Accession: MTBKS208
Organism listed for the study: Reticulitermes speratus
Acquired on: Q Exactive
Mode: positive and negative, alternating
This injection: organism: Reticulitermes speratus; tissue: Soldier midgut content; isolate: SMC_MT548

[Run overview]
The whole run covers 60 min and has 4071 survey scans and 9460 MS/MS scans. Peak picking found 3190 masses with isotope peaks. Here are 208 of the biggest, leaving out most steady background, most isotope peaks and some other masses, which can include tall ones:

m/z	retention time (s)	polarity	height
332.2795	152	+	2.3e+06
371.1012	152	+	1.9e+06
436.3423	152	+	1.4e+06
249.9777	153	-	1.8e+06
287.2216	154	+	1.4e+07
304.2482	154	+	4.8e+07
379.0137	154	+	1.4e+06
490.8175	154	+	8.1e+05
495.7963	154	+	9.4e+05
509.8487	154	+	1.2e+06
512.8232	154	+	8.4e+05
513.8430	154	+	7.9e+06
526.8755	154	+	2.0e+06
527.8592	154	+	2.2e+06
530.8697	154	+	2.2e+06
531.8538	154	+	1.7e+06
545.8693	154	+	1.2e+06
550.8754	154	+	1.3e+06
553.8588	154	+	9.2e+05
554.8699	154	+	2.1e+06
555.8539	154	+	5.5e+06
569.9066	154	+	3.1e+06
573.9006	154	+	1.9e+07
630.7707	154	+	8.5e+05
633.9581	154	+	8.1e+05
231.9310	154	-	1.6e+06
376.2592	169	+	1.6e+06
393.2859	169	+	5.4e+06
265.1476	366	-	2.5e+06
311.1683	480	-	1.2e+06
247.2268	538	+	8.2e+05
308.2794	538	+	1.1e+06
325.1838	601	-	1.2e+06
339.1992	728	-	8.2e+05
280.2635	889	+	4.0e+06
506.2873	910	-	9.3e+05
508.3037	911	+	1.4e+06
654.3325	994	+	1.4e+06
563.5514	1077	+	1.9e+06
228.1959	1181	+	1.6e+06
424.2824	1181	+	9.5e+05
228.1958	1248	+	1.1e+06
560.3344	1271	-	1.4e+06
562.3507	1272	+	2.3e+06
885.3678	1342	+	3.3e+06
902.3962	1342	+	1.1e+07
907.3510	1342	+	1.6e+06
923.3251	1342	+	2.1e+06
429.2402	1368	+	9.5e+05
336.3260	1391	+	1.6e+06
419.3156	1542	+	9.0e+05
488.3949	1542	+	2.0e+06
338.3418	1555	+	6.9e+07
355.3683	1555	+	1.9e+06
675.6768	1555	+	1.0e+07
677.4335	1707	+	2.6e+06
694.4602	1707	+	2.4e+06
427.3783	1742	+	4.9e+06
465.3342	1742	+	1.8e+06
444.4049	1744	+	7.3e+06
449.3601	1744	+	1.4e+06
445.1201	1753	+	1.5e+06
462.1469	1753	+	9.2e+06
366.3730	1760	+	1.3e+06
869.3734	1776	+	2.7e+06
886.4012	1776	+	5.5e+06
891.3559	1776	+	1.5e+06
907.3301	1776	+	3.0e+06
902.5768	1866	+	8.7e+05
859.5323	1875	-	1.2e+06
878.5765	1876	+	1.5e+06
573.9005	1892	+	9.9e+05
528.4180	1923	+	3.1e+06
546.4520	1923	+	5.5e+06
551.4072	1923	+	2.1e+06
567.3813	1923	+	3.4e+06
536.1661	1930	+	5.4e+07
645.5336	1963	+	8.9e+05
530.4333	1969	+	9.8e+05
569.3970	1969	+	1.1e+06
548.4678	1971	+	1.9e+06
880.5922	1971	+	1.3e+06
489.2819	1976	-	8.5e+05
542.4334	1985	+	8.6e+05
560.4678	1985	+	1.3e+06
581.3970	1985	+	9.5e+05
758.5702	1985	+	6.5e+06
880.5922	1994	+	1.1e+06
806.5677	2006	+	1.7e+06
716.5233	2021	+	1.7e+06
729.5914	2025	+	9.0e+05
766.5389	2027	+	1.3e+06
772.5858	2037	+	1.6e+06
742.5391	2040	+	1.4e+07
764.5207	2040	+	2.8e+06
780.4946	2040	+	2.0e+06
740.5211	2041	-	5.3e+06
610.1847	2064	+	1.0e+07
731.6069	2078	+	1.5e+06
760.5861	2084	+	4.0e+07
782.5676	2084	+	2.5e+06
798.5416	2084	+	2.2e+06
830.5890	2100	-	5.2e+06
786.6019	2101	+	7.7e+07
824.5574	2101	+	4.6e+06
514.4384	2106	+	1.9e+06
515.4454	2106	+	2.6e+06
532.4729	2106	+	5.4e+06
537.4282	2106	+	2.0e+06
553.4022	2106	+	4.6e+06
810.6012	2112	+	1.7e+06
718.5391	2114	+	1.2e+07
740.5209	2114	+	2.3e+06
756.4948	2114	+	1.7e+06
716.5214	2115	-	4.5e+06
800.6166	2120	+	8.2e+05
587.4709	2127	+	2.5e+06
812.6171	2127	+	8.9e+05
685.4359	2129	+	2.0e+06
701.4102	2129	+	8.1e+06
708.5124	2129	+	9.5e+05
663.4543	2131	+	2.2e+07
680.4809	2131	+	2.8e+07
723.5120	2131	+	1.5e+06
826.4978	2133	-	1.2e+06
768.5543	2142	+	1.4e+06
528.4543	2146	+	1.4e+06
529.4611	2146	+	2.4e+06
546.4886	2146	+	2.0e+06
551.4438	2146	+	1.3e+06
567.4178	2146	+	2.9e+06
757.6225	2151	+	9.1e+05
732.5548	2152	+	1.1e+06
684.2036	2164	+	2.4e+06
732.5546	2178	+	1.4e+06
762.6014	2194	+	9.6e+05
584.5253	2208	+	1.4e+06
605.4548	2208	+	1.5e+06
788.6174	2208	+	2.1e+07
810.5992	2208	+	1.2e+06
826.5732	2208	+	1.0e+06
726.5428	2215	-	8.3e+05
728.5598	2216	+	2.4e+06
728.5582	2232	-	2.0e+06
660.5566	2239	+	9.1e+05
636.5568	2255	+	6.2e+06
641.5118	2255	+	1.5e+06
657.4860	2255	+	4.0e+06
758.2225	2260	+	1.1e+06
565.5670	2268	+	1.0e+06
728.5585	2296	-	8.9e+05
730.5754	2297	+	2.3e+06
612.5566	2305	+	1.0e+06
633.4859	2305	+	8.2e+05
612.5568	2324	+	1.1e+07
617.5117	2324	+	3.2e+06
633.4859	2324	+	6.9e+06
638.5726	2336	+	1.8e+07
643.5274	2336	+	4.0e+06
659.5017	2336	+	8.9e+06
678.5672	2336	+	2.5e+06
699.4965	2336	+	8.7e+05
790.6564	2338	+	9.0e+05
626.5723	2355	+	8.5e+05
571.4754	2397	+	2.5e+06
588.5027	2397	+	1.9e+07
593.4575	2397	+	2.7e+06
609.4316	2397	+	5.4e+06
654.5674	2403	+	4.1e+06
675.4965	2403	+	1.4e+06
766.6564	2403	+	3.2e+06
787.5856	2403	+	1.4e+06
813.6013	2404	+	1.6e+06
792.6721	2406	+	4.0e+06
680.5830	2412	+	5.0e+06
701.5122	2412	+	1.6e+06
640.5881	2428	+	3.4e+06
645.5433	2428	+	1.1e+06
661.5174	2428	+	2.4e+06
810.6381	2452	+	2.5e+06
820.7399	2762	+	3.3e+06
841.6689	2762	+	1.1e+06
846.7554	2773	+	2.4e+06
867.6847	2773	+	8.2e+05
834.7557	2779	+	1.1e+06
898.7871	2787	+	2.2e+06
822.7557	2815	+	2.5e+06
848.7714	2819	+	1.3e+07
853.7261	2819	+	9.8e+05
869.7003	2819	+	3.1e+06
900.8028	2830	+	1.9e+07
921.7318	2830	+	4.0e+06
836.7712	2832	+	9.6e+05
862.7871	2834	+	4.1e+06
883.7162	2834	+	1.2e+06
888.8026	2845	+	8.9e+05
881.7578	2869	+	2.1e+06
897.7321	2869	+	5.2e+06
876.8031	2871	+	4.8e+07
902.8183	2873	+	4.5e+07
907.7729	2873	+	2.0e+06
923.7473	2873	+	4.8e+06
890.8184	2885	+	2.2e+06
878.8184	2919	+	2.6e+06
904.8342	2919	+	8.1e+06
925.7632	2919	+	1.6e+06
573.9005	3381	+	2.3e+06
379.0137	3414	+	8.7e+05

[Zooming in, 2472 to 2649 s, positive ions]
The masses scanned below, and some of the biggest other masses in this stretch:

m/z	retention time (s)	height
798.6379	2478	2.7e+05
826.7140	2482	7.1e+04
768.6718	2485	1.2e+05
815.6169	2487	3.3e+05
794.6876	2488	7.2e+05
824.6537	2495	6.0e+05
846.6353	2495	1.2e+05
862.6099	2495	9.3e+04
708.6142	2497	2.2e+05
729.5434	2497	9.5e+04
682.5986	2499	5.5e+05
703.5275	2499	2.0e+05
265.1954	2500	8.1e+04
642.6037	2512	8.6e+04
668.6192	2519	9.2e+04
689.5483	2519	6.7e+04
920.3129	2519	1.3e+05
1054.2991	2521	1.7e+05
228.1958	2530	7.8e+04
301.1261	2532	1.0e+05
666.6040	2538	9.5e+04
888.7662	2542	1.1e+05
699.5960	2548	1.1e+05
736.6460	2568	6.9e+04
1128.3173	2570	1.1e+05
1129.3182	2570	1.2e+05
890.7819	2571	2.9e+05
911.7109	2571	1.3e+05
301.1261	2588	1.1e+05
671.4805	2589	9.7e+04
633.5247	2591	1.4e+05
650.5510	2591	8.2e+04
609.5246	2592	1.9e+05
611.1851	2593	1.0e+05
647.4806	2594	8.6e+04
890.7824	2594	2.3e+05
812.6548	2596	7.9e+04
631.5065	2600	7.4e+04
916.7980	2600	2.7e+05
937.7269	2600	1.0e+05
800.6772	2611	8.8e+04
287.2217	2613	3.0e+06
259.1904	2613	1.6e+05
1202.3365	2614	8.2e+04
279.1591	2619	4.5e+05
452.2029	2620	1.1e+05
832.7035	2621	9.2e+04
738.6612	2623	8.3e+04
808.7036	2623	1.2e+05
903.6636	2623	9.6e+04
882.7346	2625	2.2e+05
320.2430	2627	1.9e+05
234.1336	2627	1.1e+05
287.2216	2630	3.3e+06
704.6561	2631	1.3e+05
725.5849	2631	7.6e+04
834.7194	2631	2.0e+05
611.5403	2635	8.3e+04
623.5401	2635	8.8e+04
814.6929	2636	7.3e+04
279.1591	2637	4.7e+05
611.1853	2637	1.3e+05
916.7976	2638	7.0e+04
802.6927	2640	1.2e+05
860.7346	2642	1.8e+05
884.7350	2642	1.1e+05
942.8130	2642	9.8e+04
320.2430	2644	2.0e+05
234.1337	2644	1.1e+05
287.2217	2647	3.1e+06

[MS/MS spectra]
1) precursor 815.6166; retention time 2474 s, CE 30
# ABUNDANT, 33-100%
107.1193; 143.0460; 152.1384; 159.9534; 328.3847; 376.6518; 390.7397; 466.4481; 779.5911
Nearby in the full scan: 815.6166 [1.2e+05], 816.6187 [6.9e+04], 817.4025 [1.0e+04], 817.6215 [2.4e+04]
Best ion formula, uncertain: C48H88KO7+. Another ion of the same compound would help confirm this. Some main peaks are unassigned, so the spectrum may be mixed.

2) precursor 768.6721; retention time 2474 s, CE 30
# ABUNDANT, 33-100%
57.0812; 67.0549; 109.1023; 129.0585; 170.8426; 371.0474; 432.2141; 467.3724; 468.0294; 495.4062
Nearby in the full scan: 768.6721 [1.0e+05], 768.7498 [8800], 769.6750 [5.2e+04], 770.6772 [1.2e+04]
Composition C46H90NO7+; not identified further. This scan alone may not settle the call.

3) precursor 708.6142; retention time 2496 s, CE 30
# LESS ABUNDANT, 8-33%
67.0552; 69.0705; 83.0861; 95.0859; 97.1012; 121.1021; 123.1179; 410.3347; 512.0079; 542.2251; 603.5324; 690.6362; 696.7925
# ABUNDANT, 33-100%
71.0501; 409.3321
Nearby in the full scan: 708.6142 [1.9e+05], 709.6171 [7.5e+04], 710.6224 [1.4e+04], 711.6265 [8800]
C43H82NO6+; most likely C43H78O6 as [M+NH4]+. No structure assigned. Class: Glycerolipids.
Peak formulas, by exact mass:
  m/z 67.0552 C5H7+
  m/z 69.0705 C5H9+
  m/z 71.0501 C4H7O+
  m/z 83.0861 C6H11+
  m/z 95.0859 C7H11+
  m/z 97.1012 C7H13+
  m/z 121.1021 C9H13+
  m/z 123.1179 C9H15+
  m/z 409.3321 C25H45O4+

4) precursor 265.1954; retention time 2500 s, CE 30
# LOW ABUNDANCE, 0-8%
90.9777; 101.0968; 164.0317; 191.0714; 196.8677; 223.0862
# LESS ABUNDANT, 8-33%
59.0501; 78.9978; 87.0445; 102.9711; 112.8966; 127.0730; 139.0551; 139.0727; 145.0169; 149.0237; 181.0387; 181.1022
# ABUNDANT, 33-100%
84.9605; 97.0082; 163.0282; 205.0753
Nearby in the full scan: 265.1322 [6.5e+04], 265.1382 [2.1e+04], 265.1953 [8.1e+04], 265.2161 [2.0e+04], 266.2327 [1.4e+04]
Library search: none. No formula scored well. The spectrum may be mixed.

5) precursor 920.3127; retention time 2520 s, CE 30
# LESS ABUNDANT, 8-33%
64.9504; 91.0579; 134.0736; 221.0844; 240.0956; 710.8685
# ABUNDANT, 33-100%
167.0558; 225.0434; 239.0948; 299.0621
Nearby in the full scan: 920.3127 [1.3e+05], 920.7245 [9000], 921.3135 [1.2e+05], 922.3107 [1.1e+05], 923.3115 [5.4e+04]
Likely siloxane background ion.

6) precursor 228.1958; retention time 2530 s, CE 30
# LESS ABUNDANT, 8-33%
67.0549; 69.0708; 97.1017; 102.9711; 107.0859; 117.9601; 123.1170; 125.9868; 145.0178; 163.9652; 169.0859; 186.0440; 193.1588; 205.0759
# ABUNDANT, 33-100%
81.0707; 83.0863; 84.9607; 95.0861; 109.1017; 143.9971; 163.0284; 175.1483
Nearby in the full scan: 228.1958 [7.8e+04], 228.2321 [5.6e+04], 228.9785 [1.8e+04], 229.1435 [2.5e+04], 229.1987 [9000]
Composition C13H26NO2+; not identified further.
Peak formulas, by exact mass:
  m/z 67.0549 C5H7+
  m/z 69.0708 C5H9+
  m/z 81.0707 C6H9+
  m/z 83.0863 C6H11+
  m/z 95.0861 C7H11+
  m/z 97.1017 C7H13+
  m/z 107.0859 C8H11+
  m/z 109.1017 C8H13+
  m/z 123.1170 C9H15+
  m/z 175.1483 C13H19+ (2 H2O + NH3 lost)
  m/z 193.1588 C13H21O+ (H2O + NH3 lost)

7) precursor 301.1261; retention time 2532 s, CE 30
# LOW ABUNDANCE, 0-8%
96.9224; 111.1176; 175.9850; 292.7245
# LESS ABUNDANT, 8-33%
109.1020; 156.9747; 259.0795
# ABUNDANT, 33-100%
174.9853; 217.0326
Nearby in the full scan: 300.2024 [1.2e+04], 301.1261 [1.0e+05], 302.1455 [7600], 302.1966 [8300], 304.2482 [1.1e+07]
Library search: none. Candidate ion formulas, none certain: C12H22NaO7+, score 0.34; C18H21O2S+, score 0.16. Precursor loses C3H6 to 259.0795.

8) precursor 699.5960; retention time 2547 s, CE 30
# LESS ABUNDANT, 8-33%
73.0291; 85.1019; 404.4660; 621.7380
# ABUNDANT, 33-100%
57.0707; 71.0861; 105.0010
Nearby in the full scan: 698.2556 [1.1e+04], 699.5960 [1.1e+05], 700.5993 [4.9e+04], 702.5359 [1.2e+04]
C42H83O5S+; most likely C42H82O5S as [M+H]+. No structure assigned. Class: Carboxylic acids and derivatives.
Peak formulas, by exact mass:
  m/z 57.0707 C4H9+
  m/z 71.0861 C5H11+
  m/z 73.0291 C3H5O2+
  m/z 85.1019 C6H13+
  m/z 105.0010 C3H5O2S+

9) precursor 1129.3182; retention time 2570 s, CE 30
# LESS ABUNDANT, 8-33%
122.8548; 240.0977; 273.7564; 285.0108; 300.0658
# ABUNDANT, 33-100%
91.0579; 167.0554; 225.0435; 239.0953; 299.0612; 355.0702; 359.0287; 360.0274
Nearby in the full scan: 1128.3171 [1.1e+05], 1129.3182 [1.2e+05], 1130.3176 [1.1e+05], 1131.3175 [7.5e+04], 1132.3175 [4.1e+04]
Likely siloxane background ion.

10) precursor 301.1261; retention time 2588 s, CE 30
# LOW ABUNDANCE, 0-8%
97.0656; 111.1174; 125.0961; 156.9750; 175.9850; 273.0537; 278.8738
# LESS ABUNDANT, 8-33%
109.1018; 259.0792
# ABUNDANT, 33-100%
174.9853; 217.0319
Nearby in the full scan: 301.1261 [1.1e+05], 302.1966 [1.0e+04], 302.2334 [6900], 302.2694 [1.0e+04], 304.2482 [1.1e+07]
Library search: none. Candidate ion formulas, none certain: C12H22NaO7+, score 0.36; C18H21O2S+, score 0.20. Precursor loses C3H6 to 259.0792.

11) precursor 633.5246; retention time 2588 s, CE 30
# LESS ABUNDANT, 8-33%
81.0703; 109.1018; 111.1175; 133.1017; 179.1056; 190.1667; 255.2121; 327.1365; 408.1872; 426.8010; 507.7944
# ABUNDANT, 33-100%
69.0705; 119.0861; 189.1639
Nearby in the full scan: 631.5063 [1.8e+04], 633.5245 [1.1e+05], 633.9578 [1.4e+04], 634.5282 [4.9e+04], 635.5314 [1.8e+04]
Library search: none. Candidate ion formulas, none certain: C43H69O3+, score 0.87. If right, neutral C43H68O3, [M+H]+. Assuming C43H69O3+: peaks explained: 255.2121 C19H27+, 189.1639 C14H21+, 133.1017 C10H13+, 119.0861 C9H11+, 111.1175 C8H15+, 109.1018 C8H13+, 81.0703 C6H9+, 69.0705 C5H9+.

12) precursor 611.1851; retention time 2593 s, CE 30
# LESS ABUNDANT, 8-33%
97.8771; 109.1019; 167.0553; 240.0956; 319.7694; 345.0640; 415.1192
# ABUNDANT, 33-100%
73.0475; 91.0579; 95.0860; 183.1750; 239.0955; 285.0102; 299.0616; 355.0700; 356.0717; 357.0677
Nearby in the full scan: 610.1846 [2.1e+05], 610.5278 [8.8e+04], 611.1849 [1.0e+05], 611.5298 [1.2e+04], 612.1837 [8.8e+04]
Likely siloxane background ion.

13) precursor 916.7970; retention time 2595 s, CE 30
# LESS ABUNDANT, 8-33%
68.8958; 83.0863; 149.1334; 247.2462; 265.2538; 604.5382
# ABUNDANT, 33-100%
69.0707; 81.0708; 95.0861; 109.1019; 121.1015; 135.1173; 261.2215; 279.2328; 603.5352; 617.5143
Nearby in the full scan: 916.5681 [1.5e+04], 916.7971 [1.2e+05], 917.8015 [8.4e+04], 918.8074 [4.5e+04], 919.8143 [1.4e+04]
Best ion formula, uncertain: C57H106NO7+.
Peak formulas, by exact mass:
  m/z 69.0707 C5H9+
  m/z 81.0708 C6H9+
  m/z 83.0863 C6H11+
  m/z 95.0861 C7H11+
  m/z 109.1019 C8H13+
  m/z 121.1015 C9H13+
  m/z 135.1173 C10H15+
  m/z 149.1334 C11H17+
  m/z 261.2215 C18H29O+
  m/z 265.2538 C18H33O+
  m/z 279.2328 C18H31O2+
  m/z 603.5352 C39H71O4+
  m/z 617.5143 C39H69O5+

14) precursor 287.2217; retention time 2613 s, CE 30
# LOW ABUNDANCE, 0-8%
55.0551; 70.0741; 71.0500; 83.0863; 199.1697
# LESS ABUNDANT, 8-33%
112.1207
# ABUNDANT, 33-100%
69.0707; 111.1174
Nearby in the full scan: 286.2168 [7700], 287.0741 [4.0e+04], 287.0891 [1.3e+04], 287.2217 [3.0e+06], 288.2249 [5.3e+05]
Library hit: 2,2,4-Trimethyl-1,3-pentadienol diisobutyrate; C16H30O4; [M+H]+; CC(C)C(=O)OCC(C)(C)C(OC(=O)C(C)C)C(C)C. Stereochemistry is not determined. Belongs to Organic acids and derivatives > Carboxylic acids and derivatives.
Peak formulas, by exact mass:
  m/z 55.0551 C4H7+
  m/z 69.0707 C5H9+
  m/z 71.0500 C4H7O+ (piece *C(=O)C(C)C)
  m/z 111.1174 C8H15+

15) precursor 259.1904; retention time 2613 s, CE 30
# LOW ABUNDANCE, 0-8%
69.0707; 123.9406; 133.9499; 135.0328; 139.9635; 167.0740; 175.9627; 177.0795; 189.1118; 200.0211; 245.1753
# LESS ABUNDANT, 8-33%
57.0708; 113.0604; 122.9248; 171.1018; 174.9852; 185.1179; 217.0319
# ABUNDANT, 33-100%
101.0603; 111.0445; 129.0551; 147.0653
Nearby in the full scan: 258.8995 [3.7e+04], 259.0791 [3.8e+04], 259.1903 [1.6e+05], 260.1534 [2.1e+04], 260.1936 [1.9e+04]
Formula C14H26O4, ion [M+H]+. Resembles dibutyladipate (C(C)CCOC(=O)CCCCC(=O)OCCCC) but not peak for peak; possibly an isomer.
Peak formulas, by exact mass:
  m/z 101.0603 C5H9O2+
  m/z 111.0445 C6H7O2+
  m/z 129.0551 C6H9O3+
  m/z 147.0653 C6H11O4+
  m/z 185.1179 C10H17O3+ (C4H10O lost)

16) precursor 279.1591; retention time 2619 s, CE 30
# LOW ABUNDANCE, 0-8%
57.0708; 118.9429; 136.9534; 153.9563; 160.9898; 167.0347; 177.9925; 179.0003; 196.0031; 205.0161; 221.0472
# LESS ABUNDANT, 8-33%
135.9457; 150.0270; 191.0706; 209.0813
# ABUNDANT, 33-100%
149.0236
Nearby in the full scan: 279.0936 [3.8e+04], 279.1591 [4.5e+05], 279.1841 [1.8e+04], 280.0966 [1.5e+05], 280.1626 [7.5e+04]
C16H23O4+; most likely C16H22O4 as [M+H]+. No structure assigned. Class: Benzene and substituted derivatives.
Peak formulas, by exact mass:
  m/z 57.0708 C4H9+
  m/z 149.0236 C8H5O3+
  m/z 191.0706 C11H11O3+ (C5H12O lost)
  m/z 209.0813 C11H13O4+ (C5H10 lost)

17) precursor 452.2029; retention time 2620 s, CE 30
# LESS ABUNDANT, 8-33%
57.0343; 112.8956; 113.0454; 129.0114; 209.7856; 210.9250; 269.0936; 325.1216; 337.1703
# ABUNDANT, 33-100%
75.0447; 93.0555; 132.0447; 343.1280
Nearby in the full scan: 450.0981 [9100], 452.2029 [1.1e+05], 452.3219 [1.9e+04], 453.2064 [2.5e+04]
C21H30N3O8+; most likely C21H26N2O8 as [M+NH4]+. No structure assigned. Class: Benzene and substituted derivatives.
Chance of each structure for C21H26N2O8 [M+NH4]+:
  O=C(Nc1ccc(Cc2ccc(NC(=O)OCC(O)CO)cc2)cc1)OCC(O)CO (in silico) 0.21
  O=C(Nc1ccc(Cc2ccc(NC(=O)OC(CO)CO)cc2)cc1)OC(CO)CO 0.06
  something else 0.73
Peak formulas, by exact mass:
  m/z 57.0343 C3H5O+
  m/z 75.0447 C3H7O2+
  m/z 93.0555 C3H9O3+
  m/z 132.0447 C8H6NO+
  m/z 343.1280 C15H21NO8+•

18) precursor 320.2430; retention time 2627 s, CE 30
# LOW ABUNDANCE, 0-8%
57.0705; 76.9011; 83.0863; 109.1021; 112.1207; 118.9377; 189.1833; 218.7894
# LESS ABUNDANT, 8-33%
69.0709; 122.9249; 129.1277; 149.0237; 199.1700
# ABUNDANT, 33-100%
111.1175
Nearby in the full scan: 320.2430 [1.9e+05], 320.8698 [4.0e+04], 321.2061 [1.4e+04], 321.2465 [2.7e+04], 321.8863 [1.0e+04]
C16H34NO5+; most likely C16H30O5 as [M+NH4]+. No structure assigned.
Peak formulas, by exact mass:
  m/z 69.0709 C5H9+
  m/z 111.1175 C8H15+
  m/z 129.1277 C8H17O+
  m/z 199.1700 C12H23O2+

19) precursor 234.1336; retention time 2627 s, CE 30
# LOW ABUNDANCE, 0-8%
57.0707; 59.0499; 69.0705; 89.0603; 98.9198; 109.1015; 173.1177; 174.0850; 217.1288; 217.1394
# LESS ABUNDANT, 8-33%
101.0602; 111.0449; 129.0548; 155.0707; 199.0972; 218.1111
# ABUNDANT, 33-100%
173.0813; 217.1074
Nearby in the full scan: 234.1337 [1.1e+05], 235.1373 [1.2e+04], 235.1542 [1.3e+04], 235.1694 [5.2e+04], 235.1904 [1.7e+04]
Composition C10H20NO5+; not identified further.
Peak formulas, by exact mass:
  m/z 89.0603 C4H9O2+
  m/z 101.0602 C5H9O2+
  m/z 111.0449 C6H7O2+
  m/z 129.0548 C6H9O3+
  m/z 155.0707 C8H11O3+
  m/z 173.0813 C8H13O4+ (C2H7NO lost)
  m/z 199.0972 C10H15O4+ (H2O + NH3 lost)
  m/z 217.1074 C10H17O5+ (NH3 lost)

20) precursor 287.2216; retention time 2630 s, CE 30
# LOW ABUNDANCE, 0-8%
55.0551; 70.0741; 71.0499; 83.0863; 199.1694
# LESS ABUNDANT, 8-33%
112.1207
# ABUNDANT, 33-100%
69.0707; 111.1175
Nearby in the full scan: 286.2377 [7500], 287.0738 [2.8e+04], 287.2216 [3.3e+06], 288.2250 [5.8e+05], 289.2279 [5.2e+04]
Neutral formula C16H30O4 ([M+H]+); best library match 2,2,4-Trimethyl-1,3-pentadienol diisobutyrate, SMILES CC(C)C(=O)OCC(C)(C)C(OC(=O)C(C)C)C(C)C. Isomers are not excluded.
Peak formulas, by exact mass:
  m/z 55.0551 C4H7+
  m/z 69.0707 C5H9+
  m/z 71.0499 C4H7O+ (piece *C(=O)C(C)C)
  m/z 111.1175 C8H15+

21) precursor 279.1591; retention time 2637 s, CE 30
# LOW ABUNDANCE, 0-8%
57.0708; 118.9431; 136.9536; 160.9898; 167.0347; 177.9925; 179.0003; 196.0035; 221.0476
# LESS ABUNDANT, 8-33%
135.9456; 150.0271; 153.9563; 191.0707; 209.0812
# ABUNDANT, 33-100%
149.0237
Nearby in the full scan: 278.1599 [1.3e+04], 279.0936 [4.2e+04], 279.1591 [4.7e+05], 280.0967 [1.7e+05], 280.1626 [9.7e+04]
C16H23O4+; most likely C16H22O4 as [M+H]+. No structure assigned.
Peak formulas, by exact mass:
  m/z 57.0708 C4H9+
  m/z 149.0237 C8H5O3+
  m/z 191.0707 C11H11O3+ (C5H12O lost)
  m/z 209.0812 C11H13O4+ (C5H10 lost)

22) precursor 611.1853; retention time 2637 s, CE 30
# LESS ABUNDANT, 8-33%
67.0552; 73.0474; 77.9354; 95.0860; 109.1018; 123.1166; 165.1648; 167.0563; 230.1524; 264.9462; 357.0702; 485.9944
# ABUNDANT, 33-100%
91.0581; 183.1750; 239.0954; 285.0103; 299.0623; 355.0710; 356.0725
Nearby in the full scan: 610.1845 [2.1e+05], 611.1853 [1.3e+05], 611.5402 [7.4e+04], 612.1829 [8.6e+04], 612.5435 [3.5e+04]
Likely siloxane background ion.

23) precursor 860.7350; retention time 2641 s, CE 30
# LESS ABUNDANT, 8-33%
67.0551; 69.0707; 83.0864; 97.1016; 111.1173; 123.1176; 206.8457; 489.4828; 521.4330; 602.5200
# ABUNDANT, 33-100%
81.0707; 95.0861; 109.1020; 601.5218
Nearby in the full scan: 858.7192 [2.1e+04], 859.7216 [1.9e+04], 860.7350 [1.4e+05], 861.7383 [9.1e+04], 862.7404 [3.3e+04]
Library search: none. No formula scored well.

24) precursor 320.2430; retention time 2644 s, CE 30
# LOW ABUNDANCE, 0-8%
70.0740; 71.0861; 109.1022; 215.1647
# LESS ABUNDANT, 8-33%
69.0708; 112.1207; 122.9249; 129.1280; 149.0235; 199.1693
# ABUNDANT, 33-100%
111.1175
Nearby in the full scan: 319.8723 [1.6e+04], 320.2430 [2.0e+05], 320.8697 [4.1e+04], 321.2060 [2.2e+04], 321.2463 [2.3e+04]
C16H34NO5+; most likely C16H30O5 as [M+NH4]+. No structure assigned.
Peak formulas, by exact mass:
  m/z 69.0708 C5H9+
  m/z 111.1175 C8H15+
  m/z 129.1280 C8H17O+
  m/z 199.1693 C12H23O2+

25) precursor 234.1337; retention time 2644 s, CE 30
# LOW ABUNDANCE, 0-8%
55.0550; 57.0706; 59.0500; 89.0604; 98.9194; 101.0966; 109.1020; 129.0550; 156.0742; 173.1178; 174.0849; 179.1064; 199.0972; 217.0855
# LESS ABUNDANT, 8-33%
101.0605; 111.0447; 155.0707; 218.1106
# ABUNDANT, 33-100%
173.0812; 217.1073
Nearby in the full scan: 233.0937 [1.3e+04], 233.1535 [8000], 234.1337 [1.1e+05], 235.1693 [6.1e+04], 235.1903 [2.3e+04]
Composition C10H20NO5+; not identified further.
Peak formulas, by exact mass:
  m/z 89.0604 C4H9O2+
  m/z 101.0605 C5H9O2+
  m/z 111.0447 C6H7O2+
  m/z 129.0550 C6H9O3+
  m/z 155.0707 C8H11O3+
  m/z 173.0812 C8H13O4+ (C2H7NO lost)
  m/z 199.0972 C10H15O4+ (H2O + NH3 lost)
  m/z 217.1073 C10H17O5+ (NH3 lost)

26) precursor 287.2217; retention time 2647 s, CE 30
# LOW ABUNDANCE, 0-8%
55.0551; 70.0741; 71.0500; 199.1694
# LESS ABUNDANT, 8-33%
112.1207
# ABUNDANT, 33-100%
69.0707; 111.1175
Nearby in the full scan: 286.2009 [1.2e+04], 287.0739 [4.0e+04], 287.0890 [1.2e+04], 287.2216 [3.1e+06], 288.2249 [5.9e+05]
Level 2: 2,2,4-Trimethyl-1,3-pentadienol diisobutyrate | C16H30O4 | [M+H]+ | CC(C)C(=O)OCC(C)(C)C(OC(=O)C(C)C)C(C)C.
Peak formulas, by exact mass:
  m/z 55.0551 C4H7+
  m/z 69.0707 C5H9+
  m/z 71.0500 C4H7O+ (piece *C(=O)C(C)C)
  m/z 111.1175 C8H15+

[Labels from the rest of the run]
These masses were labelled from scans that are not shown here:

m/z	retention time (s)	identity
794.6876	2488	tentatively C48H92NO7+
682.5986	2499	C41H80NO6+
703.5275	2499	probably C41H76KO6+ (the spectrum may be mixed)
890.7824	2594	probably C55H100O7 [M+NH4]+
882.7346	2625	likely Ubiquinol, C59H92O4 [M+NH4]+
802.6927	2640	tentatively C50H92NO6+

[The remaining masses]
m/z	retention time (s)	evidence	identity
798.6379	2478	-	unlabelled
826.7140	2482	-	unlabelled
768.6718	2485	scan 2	probably C46H90NO7+
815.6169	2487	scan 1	tentatively C48H88KO7+ (the spectrum may be mixed)
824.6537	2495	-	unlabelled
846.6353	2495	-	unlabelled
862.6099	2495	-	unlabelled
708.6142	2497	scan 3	probably C43H78O6 [M+NH4]+
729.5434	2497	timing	probably [M+K]+ of the molecule that gives 708.6142 (C43H78O6)
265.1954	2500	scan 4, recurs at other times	unlabelled (perhaps background, or a peak's tail)
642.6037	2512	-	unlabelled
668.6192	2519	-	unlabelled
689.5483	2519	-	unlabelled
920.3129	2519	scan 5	probably a siloxane background ion
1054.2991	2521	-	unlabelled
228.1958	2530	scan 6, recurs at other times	C13H26NO2+ (perhaps background, or a peak's tail)
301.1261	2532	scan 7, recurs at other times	unlabelled (perhaps background, or a peak's tail)
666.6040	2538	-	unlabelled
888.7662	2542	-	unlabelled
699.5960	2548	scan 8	probably C42H82O5S [M+H]+
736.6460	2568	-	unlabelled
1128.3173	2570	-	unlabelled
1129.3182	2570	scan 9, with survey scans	probably an isotope peak of 1128.3173
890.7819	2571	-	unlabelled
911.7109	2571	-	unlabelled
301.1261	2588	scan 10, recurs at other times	unlabelled (perhaps background, or a peak's tail)
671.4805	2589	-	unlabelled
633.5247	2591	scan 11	unlabelled
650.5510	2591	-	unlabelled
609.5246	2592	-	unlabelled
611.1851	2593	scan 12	probably a siloxane background ion
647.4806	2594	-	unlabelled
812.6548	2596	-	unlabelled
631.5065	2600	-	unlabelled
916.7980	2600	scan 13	tentatively C57H106NO7+
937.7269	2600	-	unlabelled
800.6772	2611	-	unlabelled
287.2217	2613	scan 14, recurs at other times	putatively 2,2,4-Trimethyl-1,3-pentadienol diisobutyrate, C16H30O4 [M+H]+, usually a lab contaminant (perhaps background, or a peak's tail)
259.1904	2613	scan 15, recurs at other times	tentatively dibutyladipate or an isomer, C14H26O4 [M+H]+, usually a lab contaminant (perhaps background, or a peak's tail)
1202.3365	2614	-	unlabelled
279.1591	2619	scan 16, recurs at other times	probably C16H22O4 [M+H]+ (perhaps background, or a peak's tail)
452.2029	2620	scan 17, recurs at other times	probably C21H26N2O8 [M+NH4]+ (perhaps background, or a peak's tail)
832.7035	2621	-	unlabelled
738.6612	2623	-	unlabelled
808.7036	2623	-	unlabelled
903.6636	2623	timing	probably [M+K]+ of the molecule that gives 882.7346 (likely Ubiquinol)
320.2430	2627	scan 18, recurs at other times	probably C16H30O5 [M+NH4]+ (perhaps background, or a peak's tail)
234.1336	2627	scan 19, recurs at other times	C10H20NO5+ (perhaps background, or a peak's tail)
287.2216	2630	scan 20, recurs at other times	putatively 2,2,4-Trimethyl-1,3-pentadienol diisobutyrate, C16H30O4 [M+H]+, usually a lab contaminant (perhaps background, or a peak's tail)
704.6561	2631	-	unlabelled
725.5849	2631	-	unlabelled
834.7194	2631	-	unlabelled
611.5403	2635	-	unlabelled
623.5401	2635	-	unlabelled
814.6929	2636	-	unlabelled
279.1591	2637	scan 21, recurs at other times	probably C16H22O4 [M+H]+ (perhaps background, or a peak's tail)
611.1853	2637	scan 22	probably a siloxane background ion
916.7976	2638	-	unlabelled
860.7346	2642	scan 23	unlabelled
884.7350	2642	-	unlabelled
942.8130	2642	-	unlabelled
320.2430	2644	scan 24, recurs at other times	probably C16H30O5 [M+NH4]+ (perhaps background, or a peak's tail)
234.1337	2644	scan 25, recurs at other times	C10H20NO5+ (perhaps background, or a peak's tail)
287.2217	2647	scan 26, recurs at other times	putatively 2,2,4-Trimethyl-1,3-pentadienol diisobutyrate, C16H30O4 [M+H]+, usually a lab contaminant (perhaps background, or a peak's tail)

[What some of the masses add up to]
- At 2497 s, 2 masses probably come from one molecule, C43H78O6: 708.6142 [M+NH4]+ and 729.5434 [M+K]+.
- At 2625 s, 2 masses probably come from one molecule, likely Ubiquinol (C59H92O4): 882.7346 [M+NH4]+ and 903.6636 [M+K]+.